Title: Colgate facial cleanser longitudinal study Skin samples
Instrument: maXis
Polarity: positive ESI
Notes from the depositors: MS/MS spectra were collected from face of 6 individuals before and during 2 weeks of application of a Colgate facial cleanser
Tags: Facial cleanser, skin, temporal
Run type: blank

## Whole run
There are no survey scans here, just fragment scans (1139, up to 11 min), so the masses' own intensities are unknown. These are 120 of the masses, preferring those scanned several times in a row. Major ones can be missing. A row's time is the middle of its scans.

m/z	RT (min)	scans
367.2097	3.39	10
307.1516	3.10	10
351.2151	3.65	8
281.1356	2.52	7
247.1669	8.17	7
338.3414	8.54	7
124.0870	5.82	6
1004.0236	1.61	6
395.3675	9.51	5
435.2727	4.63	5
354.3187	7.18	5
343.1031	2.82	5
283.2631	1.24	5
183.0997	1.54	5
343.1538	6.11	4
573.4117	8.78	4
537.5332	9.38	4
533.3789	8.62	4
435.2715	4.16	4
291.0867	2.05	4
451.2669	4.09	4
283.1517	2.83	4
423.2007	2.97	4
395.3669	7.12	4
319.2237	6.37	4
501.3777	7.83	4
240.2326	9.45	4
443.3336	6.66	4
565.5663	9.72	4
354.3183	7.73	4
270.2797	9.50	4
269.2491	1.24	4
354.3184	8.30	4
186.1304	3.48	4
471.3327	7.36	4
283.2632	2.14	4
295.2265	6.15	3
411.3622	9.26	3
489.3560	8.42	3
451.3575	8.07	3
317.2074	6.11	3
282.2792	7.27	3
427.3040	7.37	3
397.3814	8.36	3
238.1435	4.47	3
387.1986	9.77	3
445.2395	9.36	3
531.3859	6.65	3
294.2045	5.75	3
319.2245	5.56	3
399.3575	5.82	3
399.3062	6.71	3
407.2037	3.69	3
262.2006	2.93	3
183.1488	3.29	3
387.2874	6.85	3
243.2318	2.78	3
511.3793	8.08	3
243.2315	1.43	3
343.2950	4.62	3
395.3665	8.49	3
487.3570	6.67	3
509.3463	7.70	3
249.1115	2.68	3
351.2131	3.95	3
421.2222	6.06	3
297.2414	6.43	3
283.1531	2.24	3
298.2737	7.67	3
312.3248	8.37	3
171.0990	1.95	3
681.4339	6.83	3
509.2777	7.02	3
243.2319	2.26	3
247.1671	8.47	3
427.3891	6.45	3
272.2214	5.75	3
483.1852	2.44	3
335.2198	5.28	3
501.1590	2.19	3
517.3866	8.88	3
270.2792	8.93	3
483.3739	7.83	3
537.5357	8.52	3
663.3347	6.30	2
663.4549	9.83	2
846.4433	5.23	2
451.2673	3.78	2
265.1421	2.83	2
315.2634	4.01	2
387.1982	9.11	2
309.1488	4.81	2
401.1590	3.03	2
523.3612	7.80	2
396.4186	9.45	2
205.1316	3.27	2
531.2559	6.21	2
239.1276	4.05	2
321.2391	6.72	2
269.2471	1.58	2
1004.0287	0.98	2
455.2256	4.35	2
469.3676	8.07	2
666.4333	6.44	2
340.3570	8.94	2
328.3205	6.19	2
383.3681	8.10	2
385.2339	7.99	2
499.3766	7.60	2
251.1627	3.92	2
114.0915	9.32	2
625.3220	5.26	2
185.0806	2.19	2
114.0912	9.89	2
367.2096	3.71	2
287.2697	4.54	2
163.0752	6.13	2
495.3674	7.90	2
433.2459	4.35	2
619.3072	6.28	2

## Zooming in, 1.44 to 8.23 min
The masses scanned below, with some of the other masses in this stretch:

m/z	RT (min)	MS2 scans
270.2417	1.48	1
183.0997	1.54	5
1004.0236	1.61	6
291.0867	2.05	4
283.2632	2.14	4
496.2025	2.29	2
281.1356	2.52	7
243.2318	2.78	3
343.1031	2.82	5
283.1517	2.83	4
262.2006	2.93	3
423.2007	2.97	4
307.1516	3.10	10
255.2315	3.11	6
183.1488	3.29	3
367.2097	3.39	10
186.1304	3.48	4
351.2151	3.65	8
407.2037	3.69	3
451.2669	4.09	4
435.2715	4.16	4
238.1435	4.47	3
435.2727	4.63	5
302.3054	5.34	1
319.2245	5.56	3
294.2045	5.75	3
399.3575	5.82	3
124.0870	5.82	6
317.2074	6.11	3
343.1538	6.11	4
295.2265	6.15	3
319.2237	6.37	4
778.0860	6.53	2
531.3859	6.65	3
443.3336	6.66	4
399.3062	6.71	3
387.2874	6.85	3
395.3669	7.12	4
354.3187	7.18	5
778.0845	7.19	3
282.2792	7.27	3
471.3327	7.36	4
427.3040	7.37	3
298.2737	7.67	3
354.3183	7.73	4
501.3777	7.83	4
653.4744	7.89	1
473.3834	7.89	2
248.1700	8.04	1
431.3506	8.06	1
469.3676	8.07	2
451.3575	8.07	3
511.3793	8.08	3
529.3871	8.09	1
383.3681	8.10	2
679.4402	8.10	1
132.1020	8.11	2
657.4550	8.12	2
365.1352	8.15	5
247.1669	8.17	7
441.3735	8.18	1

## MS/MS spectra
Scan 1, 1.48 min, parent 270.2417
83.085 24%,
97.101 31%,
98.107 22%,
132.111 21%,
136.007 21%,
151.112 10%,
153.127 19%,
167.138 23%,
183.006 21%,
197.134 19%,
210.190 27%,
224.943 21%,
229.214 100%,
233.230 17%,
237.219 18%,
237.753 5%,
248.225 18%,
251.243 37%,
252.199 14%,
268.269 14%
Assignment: Tentative composition C16H32NO2+. Much of the strong signal is not assigned to this ion.

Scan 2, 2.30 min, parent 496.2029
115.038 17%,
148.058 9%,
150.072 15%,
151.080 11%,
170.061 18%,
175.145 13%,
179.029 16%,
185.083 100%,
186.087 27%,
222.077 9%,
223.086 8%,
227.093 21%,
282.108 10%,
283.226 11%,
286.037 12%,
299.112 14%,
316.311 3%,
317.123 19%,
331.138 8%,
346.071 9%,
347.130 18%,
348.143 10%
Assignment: Ion formula C20H34NO13+; adduct and structure open.
Peak assignments: 115.038 C5H7O3+; 170.061 C11H8NO+; 222.077 C11H12NO4+; 227.093 C11H15O5+; 283.226 C17H31O3+; 299.112 C14H19O7+ (C6H15NO6 lost); 317.123 C14H21O8+ (C6H13NO5 lost); 331.138 C15H23O8+ (C5H11NO5 lost); 348.143 C18H22NO6+

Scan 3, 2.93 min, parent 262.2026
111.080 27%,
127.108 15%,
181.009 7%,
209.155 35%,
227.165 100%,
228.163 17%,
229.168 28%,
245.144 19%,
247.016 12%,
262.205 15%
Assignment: Likely formula C13H24O4 ([M+NH4]+, ion C13H28NO4+).
Peak assignments: 111.080 C7H11O+; 209.155 C13H21O2+ (2 H2O + NH3 lost); 227.165 C13H23O3+ (H2O + NH3 lost)

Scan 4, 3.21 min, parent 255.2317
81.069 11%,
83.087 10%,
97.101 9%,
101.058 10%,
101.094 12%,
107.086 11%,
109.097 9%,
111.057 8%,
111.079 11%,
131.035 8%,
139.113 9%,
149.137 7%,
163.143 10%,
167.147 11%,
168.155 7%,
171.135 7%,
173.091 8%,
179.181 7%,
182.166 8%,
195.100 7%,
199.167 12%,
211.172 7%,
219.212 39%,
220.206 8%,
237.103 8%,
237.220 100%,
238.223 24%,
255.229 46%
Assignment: Ion formula C16H31O2+; adduct and structure open.
Peak assignments: 81.069 C6H9+ (C10H22O2 lost); 83.087 C6H11+ (C10H20O2 lost); 97.101 C7H13+ (C9H18O2 lost); 107.086 C8H11+; 111.079 C7H11O+ (C9H20O lost); 199.167 C12H23O2+ (C4H8 lost); 219.212 C16H27+ (2 H2O lost); 237.220 C16H29O+ (H2O lost); 255.229 C16H31O2+ precursor

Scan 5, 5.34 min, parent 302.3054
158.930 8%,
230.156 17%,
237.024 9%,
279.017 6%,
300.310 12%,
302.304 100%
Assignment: Tentative composition C18H40NO2+.

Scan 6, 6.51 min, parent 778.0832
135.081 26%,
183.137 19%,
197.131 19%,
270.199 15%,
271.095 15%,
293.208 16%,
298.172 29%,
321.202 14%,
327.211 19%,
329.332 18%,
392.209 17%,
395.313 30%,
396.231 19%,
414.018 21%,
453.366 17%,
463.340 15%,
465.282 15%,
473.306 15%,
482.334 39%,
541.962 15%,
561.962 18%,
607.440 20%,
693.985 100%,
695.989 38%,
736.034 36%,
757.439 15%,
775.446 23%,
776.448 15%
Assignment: Neutral losses: C3H6 to 736.034. Small ions: 135.081 C9H11O+. No formula scored well. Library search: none.

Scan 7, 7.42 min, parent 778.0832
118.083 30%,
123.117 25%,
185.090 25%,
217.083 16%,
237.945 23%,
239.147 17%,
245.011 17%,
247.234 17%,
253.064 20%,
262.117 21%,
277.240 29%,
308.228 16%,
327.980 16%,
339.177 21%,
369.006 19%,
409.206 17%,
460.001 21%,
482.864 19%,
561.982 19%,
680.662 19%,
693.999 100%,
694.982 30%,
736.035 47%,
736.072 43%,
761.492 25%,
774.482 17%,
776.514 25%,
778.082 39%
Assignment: Neutral losses: C2H2O to 736.072, C3H6 to 736.035. Small ions: 123.117 C9H15+. No formula scored well. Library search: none.

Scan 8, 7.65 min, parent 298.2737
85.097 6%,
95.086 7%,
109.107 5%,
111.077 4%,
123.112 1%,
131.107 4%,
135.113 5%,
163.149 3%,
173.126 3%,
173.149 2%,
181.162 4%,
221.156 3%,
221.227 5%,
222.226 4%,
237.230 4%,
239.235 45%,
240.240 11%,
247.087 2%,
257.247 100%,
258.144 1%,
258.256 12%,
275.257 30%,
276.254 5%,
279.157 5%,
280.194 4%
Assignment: Ion formula C18H36NO2+; adduct and structure open.
Peak assignments: 95.086 C7H11+; 131.107 C7H15O2+ (C11H21N lost); 221.227 C16H29+ (C2H7NO2 lost); 239.235 C16H31O+ (C2H5NO lost); 257.247 C16H33O2+ (C2H3N lost)

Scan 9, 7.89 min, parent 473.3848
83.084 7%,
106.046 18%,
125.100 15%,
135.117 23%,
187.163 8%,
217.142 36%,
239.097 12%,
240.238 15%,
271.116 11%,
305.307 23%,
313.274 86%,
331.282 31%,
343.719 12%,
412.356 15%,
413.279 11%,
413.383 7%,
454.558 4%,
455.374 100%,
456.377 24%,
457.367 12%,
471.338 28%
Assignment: Tentative composition C27H53O6+.
Peak assignments: 135.117 C10H15+; 217.142 C11H21O4+; 313.274 C19H37O3+ (C8H16O3 lost); 331.282 C19H39O4+ (C8H14O2 lost); 455.374 C27H51O5+ (H2O lost)

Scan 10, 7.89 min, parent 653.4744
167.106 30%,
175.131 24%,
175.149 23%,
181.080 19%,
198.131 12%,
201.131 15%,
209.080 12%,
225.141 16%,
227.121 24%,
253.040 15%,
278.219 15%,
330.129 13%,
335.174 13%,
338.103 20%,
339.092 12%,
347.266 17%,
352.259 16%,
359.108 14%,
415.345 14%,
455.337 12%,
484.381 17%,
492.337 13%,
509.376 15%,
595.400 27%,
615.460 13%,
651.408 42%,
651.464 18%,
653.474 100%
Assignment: Tentative composition C39H66NaO6+. This ion alone may not settle the call.

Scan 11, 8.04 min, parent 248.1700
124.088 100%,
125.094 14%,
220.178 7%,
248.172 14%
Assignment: Likely formula C12H18N6 ([M+H]+, ion C12H19N6+). What was isolated is the M+1 isotope of that ion.

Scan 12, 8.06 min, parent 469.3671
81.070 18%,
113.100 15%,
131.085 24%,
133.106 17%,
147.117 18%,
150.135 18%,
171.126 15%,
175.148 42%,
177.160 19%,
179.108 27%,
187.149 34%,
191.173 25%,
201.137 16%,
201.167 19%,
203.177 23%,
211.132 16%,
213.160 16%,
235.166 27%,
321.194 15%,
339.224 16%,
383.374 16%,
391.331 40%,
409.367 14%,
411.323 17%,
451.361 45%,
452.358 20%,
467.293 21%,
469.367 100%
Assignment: Ion formula C31H49O3+; adduct and structure open. Much of the strong signal is not assigned to this ion.

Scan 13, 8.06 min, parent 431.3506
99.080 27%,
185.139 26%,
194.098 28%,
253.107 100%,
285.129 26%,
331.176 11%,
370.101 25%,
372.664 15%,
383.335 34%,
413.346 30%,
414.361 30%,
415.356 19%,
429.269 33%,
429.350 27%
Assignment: Tentative composition C28H47O3+. A better scan would help confirm this. Much of the strong signal is not assigned to this ion.

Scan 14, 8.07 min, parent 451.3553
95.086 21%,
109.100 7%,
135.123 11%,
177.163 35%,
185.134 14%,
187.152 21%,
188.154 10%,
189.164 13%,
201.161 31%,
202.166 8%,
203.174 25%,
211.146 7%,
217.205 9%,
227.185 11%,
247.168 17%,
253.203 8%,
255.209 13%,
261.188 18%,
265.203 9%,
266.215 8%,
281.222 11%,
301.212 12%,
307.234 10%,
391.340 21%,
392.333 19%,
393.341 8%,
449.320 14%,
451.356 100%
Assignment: Tentative composition C31H47O2+. Much of the strong signal is not assigned to this ion.

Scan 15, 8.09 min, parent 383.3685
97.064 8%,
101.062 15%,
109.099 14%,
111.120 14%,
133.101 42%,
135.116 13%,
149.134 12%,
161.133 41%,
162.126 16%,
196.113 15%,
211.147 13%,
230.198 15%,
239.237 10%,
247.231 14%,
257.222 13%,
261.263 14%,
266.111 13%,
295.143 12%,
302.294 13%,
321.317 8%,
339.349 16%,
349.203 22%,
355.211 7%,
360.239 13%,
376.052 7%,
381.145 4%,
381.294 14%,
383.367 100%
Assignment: Tentative composition C28H47+. A better scan would help confirm this.

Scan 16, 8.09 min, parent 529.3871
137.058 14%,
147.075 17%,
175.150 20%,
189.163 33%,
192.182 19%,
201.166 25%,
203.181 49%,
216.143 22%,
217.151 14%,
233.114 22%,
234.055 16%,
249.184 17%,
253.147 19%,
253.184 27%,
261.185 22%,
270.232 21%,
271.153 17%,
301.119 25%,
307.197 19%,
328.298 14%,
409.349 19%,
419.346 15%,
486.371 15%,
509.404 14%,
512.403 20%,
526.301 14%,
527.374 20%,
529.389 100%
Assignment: Ion formula C33H53O5+; adduct and structure open. A better scan would help confirm this.

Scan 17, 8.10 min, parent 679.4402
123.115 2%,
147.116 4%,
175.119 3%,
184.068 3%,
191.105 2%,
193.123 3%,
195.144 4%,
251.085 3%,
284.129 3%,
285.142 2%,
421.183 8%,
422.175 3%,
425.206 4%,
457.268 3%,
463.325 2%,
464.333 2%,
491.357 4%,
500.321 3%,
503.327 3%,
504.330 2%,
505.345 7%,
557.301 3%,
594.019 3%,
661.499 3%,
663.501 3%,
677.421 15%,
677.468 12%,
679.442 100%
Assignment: Ion formula C36H64NaO10+; adduct and structure open. This ion alone may not settle the call.

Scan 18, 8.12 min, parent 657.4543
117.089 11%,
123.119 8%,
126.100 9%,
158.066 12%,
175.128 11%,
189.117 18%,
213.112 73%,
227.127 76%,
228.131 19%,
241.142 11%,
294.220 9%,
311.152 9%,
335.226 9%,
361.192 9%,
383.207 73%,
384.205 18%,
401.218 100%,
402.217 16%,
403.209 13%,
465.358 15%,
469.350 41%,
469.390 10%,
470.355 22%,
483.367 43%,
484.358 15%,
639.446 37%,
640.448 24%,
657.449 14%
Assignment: Tentative composition C36H65O10+.
Peak assignments: 213.112 C11H17O4+; 227.127 C12H19O4+; 241.142 C13H21O4+; 383.207 C20H31O7+; 401.218 C20H33O8+; 465.358 C28H49O5+ (C8H16O5 lost); 469.350 C27H49O6+ (C9H16O4 lost); 469.390 C28H53O5+ (C8H12O5 lost); 483.367 C28H51O6+ (C8H14O4 lost); 639.446 C36H63O9+ (H2O lost); 657.449 C36H65O10+ precursor

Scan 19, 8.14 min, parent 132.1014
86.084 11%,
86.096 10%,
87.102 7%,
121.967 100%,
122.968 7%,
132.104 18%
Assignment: Ion formula C6H14NO2+; adduct and structure open. Much of the strong signal is not assigned to this ion.

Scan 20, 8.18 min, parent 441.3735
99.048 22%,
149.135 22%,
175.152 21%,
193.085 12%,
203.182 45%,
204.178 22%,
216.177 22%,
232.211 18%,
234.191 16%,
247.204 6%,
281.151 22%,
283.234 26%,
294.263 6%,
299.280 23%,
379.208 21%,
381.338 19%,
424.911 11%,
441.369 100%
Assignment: Tentative composition C30H49O2+. A better scan would help confirm this. Much of the strong signal is not assigned to this ion.

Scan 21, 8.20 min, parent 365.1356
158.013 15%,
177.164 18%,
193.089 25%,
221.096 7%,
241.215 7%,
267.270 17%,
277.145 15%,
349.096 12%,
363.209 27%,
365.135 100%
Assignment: Tentative composition C20H22NaO5+. A better scan would help confirm this.

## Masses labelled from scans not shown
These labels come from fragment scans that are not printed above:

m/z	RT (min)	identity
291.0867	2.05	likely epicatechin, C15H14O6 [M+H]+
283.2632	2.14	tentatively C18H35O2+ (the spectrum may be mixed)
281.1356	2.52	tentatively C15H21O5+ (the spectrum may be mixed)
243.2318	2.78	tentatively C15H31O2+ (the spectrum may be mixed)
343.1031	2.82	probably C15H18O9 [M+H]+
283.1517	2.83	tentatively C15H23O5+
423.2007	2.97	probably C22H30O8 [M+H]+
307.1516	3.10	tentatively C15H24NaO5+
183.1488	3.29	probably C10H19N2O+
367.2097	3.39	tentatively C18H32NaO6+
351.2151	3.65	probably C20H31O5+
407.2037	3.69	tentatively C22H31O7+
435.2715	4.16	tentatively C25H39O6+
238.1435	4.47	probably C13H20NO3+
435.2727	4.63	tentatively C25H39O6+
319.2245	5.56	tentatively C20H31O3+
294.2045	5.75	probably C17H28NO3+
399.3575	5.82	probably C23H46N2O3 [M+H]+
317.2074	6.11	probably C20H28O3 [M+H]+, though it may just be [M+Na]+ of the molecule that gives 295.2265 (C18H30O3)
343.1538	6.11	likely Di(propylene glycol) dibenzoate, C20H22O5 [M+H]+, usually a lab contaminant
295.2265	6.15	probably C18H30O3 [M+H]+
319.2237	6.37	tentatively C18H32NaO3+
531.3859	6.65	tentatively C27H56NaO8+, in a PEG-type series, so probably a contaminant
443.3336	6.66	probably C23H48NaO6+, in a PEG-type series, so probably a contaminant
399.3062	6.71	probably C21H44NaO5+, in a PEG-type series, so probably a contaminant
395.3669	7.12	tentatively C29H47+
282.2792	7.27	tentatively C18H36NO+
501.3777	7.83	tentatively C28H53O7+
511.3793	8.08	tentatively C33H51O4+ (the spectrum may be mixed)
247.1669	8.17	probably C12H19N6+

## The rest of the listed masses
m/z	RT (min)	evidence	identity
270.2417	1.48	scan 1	tentatively C16H32NO2+ (the spectrum may be mixed)
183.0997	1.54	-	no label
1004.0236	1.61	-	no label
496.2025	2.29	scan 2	C20H34NO13+
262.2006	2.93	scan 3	probably C13H24O4 [M+NH4]+
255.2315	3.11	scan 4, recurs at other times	C16H31O2+ (perhaps background, or a peak's tail)
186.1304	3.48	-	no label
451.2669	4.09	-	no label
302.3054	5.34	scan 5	tentatively C18H40NO2+
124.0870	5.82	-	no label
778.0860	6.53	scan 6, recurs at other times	no label (perhaps background, or a peak's tail)
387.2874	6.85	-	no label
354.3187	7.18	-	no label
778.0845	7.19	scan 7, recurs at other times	no label (perhaps background, or a peak's tail)
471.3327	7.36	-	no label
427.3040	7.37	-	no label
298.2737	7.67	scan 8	C18H36NO2+
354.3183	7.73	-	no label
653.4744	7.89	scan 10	tentatively C39H66NaO6+
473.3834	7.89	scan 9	tentatively C27H53O6+
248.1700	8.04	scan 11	perhaps an isotope peak of C12H19N6+
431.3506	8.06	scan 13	tentatively C28H47O3+ (the spectrum may be mixed)
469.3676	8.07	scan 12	probably C31H49O3+ (the spectrum may be mixed)
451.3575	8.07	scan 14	tentatively C31H47O2+ (the spectrum may be mixed)
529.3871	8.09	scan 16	probably C33H53O5+
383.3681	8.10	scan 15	tentatively C28H47+
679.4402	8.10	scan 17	probably C36H64NaO10+
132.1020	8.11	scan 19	probably C6H14NO2+ (the spectrum may be mixed)
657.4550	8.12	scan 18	tentatively C36H65O10+
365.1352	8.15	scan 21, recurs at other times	tentatively C20H22NaO5+ (perhaps background, or a peak's tail)
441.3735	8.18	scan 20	tentatively C30H49O2+ (the spectrum may be mixed)